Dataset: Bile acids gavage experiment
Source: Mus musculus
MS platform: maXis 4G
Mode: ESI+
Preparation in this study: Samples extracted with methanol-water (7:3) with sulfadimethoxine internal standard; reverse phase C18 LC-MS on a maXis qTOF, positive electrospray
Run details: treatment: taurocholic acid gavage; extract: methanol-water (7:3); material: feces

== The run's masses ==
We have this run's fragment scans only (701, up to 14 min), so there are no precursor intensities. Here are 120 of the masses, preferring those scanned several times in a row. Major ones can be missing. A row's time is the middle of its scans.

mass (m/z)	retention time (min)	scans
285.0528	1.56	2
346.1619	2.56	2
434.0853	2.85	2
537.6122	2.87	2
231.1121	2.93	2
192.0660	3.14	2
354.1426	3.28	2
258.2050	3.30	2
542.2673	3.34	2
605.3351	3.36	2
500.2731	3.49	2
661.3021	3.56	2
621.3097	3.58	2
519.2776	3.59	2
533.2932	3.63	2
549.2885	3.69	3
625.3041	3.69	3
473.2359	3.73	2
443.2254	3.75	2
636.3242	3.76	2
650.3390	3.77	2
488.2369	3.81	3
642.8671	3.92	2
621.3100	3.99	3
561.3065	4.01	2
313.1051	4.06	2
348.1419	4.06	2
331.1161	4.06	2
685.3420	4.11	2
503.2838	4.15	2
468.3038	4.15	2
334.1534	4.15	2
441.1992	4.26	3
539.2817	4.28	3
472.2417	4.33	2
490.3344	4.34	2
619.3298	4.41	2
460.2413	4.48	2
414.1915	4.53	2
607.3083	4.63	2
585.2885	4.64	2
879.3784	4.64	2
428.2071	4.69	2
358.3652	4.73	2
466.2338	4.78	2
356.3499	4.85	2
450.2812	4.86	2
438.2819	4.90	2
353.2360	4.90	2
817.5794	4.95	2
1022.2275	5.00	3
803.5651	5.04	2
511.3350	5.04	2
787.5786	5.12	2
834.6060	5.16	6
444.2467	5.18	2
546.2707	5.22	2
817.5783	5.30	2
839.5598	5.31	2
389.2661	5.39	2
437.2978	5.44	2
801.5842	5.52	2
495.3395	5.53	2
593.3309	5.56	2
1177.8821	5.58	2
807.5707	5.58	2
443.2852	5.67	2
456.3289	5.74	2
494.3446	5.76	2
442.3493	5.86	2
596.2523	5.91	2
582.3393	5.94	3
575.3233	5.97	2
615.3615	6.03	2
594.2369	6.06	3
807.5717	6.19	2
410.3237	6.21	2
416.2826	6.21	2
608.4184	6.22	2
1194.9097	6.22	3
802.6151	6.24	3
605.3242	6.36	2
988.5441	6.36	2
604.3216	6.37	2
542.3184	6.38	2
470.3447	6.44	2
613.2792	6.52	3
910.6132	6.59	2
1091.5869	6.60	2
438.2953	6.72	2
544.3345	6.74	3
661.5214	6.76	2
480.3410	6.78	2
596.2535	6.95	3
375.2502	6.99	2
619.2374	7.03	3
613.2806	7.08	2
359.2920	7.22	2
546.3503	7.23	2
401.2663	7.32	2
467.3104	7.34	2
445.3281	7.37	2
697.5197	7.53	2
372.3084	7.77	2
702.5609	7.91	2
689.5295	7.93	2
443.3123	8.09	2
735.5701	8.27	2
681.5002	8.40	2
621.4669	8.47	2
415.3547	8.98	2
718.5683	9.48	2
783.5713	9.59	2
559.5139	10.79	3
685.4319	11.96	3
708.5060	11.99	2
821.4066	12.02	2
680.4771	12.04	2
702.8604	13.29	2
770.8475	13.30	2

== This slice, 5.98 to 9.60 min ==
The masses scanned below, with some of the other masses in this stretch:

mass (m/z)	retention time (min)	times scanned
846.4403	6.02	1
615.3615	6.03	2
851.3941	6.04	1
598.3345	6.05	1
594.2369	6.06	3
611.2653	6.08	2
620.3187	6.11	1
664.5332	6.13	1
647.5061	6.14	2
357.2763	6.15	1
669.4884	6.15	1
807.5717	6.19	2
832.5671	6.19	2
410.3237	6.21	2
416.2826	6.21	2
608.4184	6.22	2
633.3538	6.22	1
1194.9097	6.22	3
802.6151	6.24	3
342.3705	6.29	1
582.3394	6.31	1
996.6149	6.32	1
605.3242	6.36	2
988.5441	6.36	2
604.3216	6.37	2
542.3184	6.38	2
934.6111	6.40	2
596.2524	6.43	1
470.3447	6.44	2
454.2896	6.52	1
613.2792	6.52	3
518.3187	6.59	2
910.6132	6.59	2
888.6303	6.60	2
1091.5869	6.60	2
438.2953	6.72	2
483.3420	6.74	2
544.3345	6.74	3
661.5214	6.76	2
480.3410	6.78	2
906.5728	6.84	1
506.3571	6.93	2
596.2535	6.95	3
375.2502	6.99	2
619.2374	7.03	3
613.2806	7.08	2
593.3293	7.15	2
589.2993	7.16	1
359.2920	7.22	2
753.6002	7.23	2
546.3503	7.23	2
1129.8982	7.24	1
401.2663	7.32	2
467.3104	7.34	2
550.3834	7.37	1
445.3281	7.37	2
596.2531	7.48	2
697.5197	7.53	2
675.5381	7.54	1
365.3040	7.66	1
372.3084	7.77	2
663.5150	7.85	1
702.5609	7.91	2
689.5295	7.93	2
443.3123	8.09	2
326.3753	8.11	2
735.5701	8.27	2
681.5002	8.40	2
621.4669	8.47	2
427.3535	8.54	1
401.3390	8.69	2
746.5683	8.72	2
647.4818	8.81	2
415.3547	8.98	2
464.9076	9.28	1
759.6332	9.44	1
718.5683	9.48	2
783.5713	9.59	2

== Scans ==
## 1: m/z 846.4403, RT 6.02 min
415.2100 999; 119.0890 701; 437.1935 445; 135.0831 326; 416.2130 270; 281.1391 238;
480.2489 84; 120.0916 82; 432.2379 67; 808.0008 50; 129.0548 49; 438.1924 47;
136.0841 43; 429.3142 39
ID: Best ion formula, uncertain: C48H64NO12+. This ion alone may not settle the call.
Peaks: 129.0548 = C6H9O3+ | 281.1391 = C15H21O5+ | 415.2100 = C24H31O6+ | 432.2379 = C24H34NO6+ | 438.1924 = C25H28NO6+

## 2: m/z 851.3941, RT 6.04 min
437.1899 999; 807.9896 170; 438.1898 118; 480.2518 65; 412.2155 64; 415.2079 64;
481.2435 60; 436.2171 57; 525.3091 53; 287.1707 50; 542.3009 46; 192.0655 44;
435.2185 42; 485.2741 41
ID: Best ion formula, uncertain: C48H60NaO12+. This scan alone may not settle the call.
Peaks: 525.3091 = C28H45O9+

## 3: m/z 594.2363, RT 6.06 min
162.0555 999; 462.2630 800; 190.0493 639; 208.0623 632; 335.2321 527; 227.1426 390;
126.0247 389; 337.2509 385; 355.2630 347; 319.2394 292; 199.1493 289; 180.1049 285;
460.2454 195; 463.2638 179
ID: Best ion formula, uncertain: C26H44NO10S2+. This spectrum alone may not be enough to confirm it.
Chance of each structure for C26H43NO10S2 [M+H]+: CC(CCC(=O)NCCS(=O)(=O)O)C1CCC2C3C(O)CC4CC(=O)CCC4(C)C3CC(OS(=O)(=O)O)C12C (in silico): 0.04 | CC(CCC(=O)NCCS(=O)(=O)O)C1CCC2C3C(O)C=C4CC(OS(=O)(=O)O)CCC4(C)C3CC(O)C12C: 0.04 | CC(CCC(=O)NCCS(=O)(=O)O)C1CCC2C3C(OS(=O)(=O)O)CC4CC(=O)CCC4(C)C3CC(O)C12C (in silico): 0.03 | other: 0.89
Peaks: 162.0555 = C9H8NO2+ | 180.1049 = C7H18NO2S+ | 190.0493 = C10H8NO3+ | 199.1493 = C15H19+ | 208.0623 = C10H10NO4+ | 227.1426 = C16H19O+ | 337.2509 = C24H33O+ | 355.2630 = C24H35O2+

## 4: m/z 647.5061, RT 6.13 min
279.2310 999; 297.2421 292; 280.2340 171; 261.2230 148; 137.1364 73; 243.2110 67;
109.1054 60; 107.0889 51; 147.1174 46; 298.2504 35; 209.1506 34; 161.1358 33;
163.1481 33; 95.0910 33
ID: Best ion formula, uncertain: C36H71O9+.
Peaks: 147.1174 = C11H15+ | 243.2110 = C18H27+ | 261.2230 = C18H29O+ | 279.2310 = C18H31O2+ | 297.2421 = C18H33O3+

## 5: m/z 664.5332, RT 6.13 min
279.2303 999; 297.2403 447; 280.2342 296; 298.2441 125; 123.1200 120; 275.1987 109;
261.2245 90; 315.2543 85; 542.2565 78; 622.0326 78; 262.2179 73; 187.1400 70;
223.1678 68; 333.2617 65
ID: Best ion formula, uncertain: C36H74NO9+. This ion alone may not settle the call.

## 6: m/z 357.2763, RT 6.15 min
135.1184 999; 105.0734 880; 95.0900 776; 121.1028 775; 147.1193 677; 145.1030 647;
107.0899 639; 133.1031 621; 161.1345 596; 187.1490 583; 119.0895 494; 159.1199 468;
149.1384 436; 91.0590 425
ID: The ion is C24H37O2+. Much of the strong signal is not assigned to this ion.

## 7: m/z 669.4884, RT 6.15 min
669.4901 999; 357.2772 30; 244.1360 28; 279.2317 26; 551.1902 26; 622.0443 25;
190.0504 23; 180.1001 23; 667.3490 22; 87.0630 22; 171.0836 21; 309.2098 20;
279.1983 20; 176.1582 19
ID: Best ion formula, uncertain: C36H70NaO9+. This ion alone may not settle the call.

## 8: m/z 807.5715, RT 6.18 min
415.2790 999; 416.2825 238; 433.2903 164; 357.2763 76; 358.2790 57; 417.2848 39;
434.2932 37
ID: The ion is C48H80NaO8+. This scan alone may not settle the call.

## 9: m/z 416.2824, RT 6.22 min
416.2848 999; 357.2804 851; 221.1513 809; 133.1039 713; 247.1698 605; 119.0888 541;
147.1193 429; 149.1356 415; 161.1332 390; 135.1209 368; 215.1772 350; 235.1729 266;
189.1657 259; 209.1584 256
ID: [M+Na]+ of C24H40O4; probably ChenoDeoxyCholic acid, CC(CCC(=O)O)C1CCC2C3C(O)CC4CC(O)CCC4(C)C3CCC12C or a near isomer. Class: Steroids and steroid derivatives. What was isolated is the M+1 isotope of that ion.

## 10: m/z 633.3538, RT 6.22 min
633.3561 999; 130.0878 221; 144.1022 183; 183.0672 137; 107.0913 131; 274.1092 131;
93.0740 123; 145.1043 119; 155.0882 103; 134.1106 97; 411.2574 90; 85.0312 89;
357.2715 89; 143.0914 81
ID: Not annotated.

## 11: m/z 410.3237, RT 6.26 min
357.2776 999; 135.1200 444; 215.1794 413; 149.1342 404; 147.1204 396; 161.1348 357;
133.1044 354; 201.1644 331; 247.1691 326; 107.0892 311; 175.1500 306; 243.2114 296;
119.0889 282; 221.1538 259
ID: The ion is C24H44NO4+. This scan alone may not settle the call. Much of the strong signal is not assigned to this ion.

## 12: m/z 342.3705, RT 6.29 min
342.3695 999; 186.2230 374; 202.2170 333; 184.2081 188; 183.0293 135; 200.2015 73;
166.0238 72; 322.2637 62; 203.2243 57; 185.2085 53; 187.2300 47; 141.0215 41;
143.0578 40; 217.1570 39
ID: Unknown.

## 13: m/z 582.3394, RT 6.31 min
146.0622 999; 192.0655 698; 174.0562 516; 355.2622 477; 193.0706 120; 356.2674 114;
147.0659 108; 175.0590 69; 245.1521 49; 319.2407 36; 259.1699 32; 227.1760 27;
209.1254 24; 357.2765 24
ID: C34H48NO7+; most likely C34H47NO7 as [M+H]+. No structure assigned. Class: Steroids and steroid derivatives. This scan alone may not settle the call.
Chance of each structure for C34H47NO7 [M+H]+: CC(CCC(=O)O)C1CCC2C3C(O)CC4CC(OC(=O)CC5C(=O)Nc6ccccc65)CCC4(C)C3CC(O)C12C (in silico): 0.15 | other: 0.85
Peaks: 174.0562 = C10H8NO2+ | 192.0655 = C10H10NO3+ | 245.1521 = C16H21O2+ | 355.2622 = C24H35O2+

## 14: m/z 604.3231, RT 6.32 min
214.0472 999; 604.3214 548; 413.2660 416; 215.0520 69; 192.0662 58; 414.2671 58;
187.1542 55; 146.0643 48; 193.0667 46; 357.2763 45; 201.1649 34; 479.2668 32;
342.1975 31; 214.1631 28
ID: Elutes with scan 13, and together they fit one molecule, C34H47NO7, as [M+H]+ there and [M+Na]+ here. So this ion is probably C34H47NNaO7+.
Chance of each structure for C34H47NO7 [M+Na]+: CC(CCC(=O)O)C1CCC2C3C(O)CC4CC(OC(=O)CC5C(=O)Nc6ccccc65)CCC4(C)C3CC(O)C12C (in silico): 0.12 | other: 0.88
Peaks: 192.0662 = C10H10NO3+ | 214.0472 = C10H9NNaO3+ | 357.2763 = C22H38NaO2+ | 413.2660 = C24H38NaO4+ | 604.3214 = C34H47NNaO7+ (precursor)

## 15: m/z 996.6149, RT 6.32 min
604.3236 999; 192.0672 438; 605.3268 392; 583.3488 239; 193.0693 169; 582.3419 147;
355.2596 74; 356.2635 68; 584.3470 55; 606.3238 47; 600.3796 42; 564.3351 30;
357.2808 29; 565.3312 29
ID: Best ion formula, uncertain: C48H97NNaO14P2+. This ion alone may not settle the call.
Peaks: 604.3236 = C27H52NNaO10P+

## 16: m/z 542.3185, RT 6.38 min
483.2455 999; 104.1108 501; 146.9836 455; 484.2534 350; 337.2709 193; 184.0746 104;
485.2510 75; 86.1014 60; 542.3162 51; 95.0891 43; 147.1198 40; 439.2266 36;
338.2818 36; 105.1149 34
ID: C26H50NNaO7P+; most likely C26H50NO7P as [M+Na]+. No structure assigned. Class: Glycerophospholipids.
Peaks: 146.9836 = C4H4O4P+ | 337.2709 = C19H38NaO3+ | 483.2455 = C23H41NaO7P+ | 542.3162 = C26H50NNaO7P+ (precursor)

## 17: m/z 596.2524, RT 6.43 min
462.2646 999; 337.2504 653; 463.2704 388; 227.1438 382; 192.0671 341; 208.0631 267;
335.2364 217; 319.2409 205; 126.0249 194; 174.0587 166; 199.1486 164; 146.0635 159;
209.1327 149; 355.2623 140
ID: [M+H]+ of C26H45NO10S2; a weak lead is 3-Sulfocholyltaurine, CC(CCC(=O)NCCS(=O)(=O)O)C1CCC2C3C(O)CC4CC(OS(=O)(=O)O)CCC4(C)C3CC(O)C12C or something close to it. Class: Steroids and steroid derivatives.
Chance of each structure for C26H45NO10S2 [M+H]+: 3-Sulfocholyltaurine, CC(CCC(=O)NCCS(=O)(=O)O)C1CCC2C3C(O)CC4CC(OS(=O)(=O)O)CCC4(C)C3CC(O)C12C: 0.40 | CC(CCC(=O)NCCS(=O)(=O)O)C1CCC2C3C(OS(=O)(=O)O)CC4CC(O)CCC4(C)C3CC(O)C12C: 0.13 | CC(CCC(=O)NCCS(=O)(=O)O)C1CCC2C3C(OS(=O)(=O)O)C(O)C4CC(O)CCC4(C)C3CCC12C: 0.06 | other: 0.41
Peaks: 146.0635 = C6H12NOS+ | 174.0587 = C7H12NO2S+ | 192.0671 = C10H10NO3+ | 199.1486 = C15H19+ | 208.0631 = C7H14NO4S+ | 209.1327 = C16H17+ | 227.1438 = C16H19O+ | 319.2409 = C24H31+ | 335.2364 = C24H31O+ | 355.2623 = C24H35O2+

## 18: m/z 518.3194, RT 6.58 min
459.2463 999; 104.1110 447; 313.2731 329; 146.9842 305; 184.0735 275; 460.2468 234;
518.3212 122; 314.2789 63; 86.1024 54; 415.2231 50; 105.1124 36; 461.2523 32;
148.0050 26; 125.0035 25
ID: [M+Na]+ of LPC 16:0, C24H50NO7P.
Peaks: 146.9842 = C4H4O4P+ | 313.2731 = C19H37O3+ | 415.2231 = C19H37NaO6P+ | 459.2463 = C21H41NaO7P+ | 518.3212 = C24H50NNaO7P+ (precursor)

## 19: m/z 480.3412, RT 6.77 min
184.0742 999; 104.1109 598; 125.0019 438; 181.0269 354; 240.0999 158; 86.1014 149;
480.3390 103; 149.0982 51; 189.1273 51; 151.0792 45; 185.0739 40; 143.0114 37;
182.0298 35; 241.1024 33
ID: The ion is C24H51NO6P+. Class: Glycerophospholipids.
Peaks: 181.0269 = C5H10O5P+ | 184.0742 = C5H15NO4P+ | 189.1273 = C13H17O+ | 240.0999 = C8H19NO5P+

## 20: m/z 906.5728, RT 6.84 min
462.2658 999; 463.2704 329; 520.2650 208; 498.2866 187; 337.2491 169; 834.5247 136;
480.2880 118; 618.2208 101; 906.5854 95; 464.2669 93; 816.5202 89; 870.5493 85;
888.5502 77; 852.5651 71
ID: C50H84NO11S+; most likely C50H83NO11S as [M+H]+. No structure assigned.
Chance of each structure for C50H83NO11S [M+H]+: CC(CCC(=O)OC1CCC2(C)C(C1)CC(O)C1C2CC(O)C2(C)C(C(C)CCC(=O)NCCS(=O)(=O)O)CCC12)C1CCC2C3C(O)CC4CC(O)CCC4(C)C3CC(O)C12C: 0.39 | CC(CCC(=O)NCCS(=O)(=O)OC1CCC2(C)C(C1)CC(O)C1C2CC(O)C2(C)C(C(C)CCC(=O)O)CCC12)C1CCC2C3C(O)CC4CC(O)CCC4(C)C3CC(O)C12C: 0.24 | other: 0.37
Peaks: 520.2650 = C28H40O9+• | 816.5202 = C50H74NO6S+ | 834.5247 = C46H76NO10S+ | 906.5854 = C50H84NO11S+ (precursor)

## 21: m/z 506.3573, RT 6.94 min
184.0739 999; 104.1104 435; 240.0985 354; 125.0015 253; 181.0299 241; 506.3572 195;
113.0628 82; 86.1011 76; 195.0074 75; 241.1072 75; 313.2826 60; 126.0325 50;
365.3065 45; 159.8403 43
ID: [M+H]+ of LPC O-18:2, C26H52NO6P.
Peaks: 126.0325 = C2H9NO3P+ | 184.0739 = C5H15NO4P+ | 240.0985 = C8H19NO5P+ | 365.3065 = C23H41O3+ | 506.3572 = C26H53NO6P+ (precursor)

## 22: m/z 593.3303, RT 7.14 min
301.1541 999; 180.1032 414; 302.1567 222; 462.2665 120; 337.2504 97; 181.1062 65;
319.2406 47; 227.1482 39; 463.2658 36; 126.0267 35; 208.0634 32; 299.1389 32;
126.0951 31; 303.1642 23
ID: C33H45N4O6+; most likely C33H44N4O6 as [M+H]+. No structure assigned. Class: Tetrapyrroles and derivatives.
Chance of each structure for C33H44N4O6 [M+H]+: Urobilinogen, CCC1=C(C)C(Cc2[nH]c(Cc3[nH]c(CC4NC(=O)C(C)=C4CC)c(C)c3CCC(=O)O)c(CCC(=O)O)c2C)NC1=O: 0.45 | other: 0.55
Peaks: 180.1032 = C10H14NO2+ | 301.1541 = C17H21N2O3+ | 337.2504 = C19H33N2O3+ | 462.2665 = C29H36NO4+

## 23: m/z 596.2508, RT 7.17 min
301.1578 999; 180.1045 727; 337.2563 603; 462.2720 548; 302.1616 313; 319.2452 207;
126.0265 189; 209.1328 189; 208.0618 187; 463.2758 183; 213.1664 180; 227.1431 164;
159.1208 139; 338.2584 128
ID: C26H46NO10S2+; most likely C26H45NO10S2 as [M+H]+. No structure assigned. Class: Steroids and steroid derivatives.
Chance of each structure for C26H45NO10S2 [M+H]+: 3-Sulfocholyltaurine, CC(CCC(=O)NCCS(=O)(=O)O)C1CCC2C3C(O)CC4CC(OS(=O)(=O)O)CCC4(C)C3CC(O)C12C: 0.22 | CC(CCC(=O)NCCS(=O)(=O)O)C1CCC2C3C(OS(=O)(=O)O)CC4CC(O)CCC4(C)C3CC(O)C12C: 0.06 | other: 0.72
Peaks: 159.1208 = C9H19S+ | 180.1045 = C7H18NO2S+ | 208.0618 = C10H10NO4+ | 209.1328 = C16H17+ | 213.1664 = C13H25S+ | 227.1431 = C16H19O+ | 301.1578 = C22H21O+ | 319.2452 = C21H35S+

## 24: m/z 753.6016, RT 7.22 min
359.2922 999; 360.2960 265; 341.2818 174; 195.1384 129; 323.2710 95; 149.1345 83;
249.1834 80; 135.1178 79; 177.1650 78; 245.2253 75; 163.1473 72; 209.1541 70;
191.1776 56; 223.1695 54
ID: The ion is C48H81O6+. Class: Steroids and steroid derivatives.
Peaks: 135.1178 = C10H15+ | 163.1473 = C12H19+ | 177.1650 = C13H21+ | 195.1384 = C12H19O2+ | 209.1541 = C13H21O2+ | 223.1695 = C14H23O2+ | 245.2253 = C18H29+ | 249.1834 = C16H25O2+ | 341.2818 = C24H37O+ | 359.2922 = C24H39O2+

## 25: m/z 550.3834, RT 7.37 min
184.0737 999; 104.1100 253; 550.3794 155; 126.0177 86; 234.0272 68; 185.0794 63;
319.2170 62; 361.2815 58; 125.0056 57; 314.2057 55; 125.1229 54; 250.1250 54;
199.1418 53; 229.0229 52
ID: C28H57NO7P+; most likely C28H56NO7P as [M+H]+. No structure assigned. Class: Glycerophospholipids.
Peaks: 126.0177 = C5H4NO3+ | 184.0737 = C5H15NO4P+

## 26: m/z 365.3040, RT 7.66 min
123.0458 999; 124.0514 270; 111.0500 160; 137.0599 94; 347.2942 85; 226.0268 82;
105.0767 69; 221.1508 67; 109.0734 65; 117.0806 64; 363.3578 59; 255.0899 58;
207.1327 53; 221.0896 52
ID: Best ion formula, uncertain: C23H41O3+. Much of the strong signal is not assigned to this ion.

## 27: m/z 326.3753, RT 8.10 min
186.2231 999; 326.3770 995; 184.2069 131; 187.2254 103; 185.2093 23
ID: Didecyl-dimethylammonium, CCCCCCCCCC[N+](C)(C)CCCCCCCCCC or a close isomer (C22H48N, [M]+). Class: Organonitrogen compounds.
Peaks: 184.2069 = C12H26N+ | 186.2231 = C12H28N+ | 326.3770 = C22H48N+ (precursor)

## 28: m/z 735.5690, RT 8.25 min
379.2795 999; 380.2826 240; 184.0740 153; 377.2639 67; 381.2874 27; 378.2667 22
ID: The ion is C42H80NaO8+. Class: Glycerolipids.
Peaks: 377.2639 = C21H38NaO4+ | 379.2795 = C21H40NaO4+

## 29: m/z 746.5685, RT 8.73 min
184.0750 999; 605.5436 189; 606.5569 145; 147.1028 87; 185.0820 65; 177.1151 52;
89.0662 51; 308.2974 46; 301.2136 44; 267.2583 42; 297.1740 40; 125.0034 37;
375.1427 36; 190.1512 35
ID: The ion is C41H81NO8P+. Class: Glycerophospholipids.
Peaks: 147.1028 = C7H15O3+ | 185.0820 = C9H13O4+ | 308.2974 = C20H38NO+ | 606.5569 = C35H77NO4P+

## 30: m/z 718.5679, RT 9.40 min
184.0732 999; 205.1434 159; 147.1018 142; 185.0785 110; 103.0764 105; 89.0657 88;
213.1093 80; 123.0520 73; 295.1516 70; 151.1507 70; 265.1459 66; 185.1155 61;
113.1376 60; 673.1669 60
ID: ether phosphatidylcholine; PC O-32:1; C40H80NO7P; [M+H]+.
Peaks: 103.0764 = C5H11O2+ | 147.1018 = C7H15O3+ | 184.0732 = C5H15NO4P+ | 205.1434 = C10H21O4+

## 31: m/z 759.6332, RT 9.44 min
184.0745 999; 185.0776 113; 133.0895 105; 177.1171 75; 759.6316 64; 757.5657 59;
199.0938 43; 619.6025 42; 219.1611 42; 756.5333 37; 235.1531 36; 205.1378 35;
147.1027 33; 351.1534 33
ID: Fragments are those of a sphingomyelin. Mass fits SM 38:1;O2, C43H87N2O6P, as [M+H]+.
Peaks: 184.0745 = C5H15NO4P+ | 759.6316 = C43H88N2O6P+ (precursor)

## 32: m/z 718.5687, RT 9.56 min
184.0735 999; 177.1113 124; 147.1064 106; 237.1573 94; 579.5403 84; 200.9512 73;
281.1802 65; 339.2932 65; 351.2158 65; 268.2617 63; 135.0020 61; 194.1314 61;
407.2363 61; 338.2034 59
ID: ether phosphatidylcholine; PC O-32:1; C40H80NO7P; [M+H]+.
Peaks: 184.0735 = C5H15NO4P+

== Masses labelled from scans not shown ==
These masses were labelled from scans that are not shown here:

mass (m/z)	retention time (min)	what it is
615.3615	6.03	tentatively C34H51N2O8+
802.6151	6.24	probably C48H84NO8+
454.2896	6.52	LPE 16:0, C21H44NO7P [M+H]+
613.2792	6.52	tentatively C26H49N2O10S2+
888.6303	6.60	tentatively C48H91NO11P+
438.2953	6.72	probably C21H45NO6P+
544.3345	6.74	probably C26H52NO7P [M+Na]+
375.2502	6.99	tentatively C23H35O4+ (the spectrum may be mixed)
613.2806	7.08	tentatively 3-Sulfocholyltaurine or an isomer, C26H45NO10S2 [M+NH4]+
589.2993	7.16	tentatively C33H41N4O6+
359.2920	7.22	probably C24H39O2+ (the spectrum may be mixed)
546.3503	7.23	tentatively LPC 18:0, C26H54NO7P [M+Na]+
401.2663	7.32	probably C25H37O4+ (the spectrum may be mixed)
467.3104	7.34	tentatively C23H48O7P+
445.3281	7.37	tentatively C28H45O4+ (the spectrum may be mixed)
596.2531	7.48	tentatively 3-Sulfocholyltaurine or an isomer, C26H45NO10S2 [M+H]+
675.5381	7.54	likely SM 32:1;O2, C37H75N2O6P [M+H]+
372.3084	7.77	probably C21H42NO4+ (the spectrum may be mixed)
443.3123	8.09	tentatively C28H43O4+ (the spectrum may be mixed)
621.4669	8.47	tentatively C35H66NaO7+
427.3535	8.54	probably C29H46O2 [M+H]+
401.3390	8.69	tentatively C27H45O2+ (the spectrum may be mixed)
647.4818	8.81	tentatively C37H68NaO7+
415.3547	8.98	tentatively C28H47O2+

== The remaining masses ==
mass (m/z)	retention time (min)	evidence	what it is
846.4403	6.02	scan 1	tentatively C48H64NO12+
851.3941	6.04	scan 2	tentatively C48H60NaO12+
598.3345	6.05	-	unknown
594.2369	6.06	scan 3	tentatively C26H44NO10S2+
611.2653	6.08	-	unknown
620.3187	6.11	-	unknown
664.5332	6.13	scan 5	tentatively C36H74NO9+
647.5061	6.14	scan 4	tentatively C36H71O9+
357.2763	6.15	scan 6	probably C24H37O2+ (the spectrum may be mixed)
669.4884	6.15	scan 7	tentatively C36H70NaO9+
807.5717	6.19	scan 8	probably C48H80NaO8+
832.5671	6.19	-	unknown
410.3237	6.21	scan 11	probably C24H44NO4+ (the spectrum may be mixed)
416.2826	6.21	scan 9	perhaps an isotope peak of C24H40NaO4+
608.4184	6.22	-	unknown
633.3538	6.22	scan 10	unknown
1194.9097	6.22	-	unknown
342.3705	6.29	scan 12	unknown
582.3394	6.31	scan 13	probably C34H47NO7 [M+H]+
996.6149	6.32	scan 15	tentatively C48H97NNaO14P2+
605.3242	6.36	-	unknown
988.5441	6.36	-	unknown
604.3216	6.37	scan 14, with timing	probably [M+Na]+ of the molecule that gives 582.3394 (C34H47NO7)
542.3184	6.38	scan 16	probably C26H50NO7P [M+Na]+
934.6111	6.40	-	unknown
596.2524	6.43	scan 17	tentatively 3-Sulfocholyltaurine or an isomer, C26H45NO10S2 [M+H]+
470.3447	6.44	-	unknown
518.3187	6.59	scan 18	LPC 16:0, C24H50NO7P [M+Na]+
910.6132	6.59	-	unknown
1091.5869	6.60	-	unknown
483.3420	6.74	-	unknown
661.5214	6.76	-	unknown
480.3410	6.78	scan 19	C24H51NO6P+
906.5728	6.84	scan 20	probably C50H83NO11S [M+H]+
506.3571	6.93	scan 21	LPC O-18:2, C26H52NO6P [M+H]+
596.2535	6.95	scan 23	probably C26H45NO10S2 [M+H]+
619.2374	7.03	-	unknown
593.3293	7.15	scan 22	probably C33H44N4O6 [M+H]+
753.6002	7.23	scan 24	C48H81O6+
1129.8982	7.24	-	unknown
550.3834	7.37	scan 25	probably C28H56NO7P [M+H]+
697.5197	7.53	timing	probably [M+Na]+ of the molecule that gives 675.5381 (likely SM 32:1;O2)
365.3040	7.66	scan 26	tentatively C23H41O3+ (the spectrum may be mixed)
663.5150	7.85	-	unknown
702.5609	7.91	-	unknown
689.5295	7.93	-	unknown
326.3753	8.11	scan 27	Didecyl-dimethylammonium or an isomer, C22H48N [M]+, usually a lab contaminant
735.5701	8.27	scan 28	C42H80NaO8+
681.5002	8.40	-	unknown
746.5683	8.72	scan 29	C41H81NO8P+
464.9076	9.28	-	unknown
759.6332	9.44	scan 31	SM 38:1;O2, C43H87N2O6P [M+H]+
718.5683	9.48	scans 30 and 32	PC O-32:1, C40H80NO7P [M+H]+
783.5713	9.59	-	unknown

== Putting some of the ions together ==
- At 6.31 min, 2 masses probably come from one molecule, C34H47NO7: 582.3394 [M+H]+ and 604.3216 [M+Na]+.
- At 7.54 min, 2 masses probably come from one molecule, likely SM 32:1;O2 (C37H75N2O6P): 675.5381 [M+H]+ and 697.5197 [M+Na]+.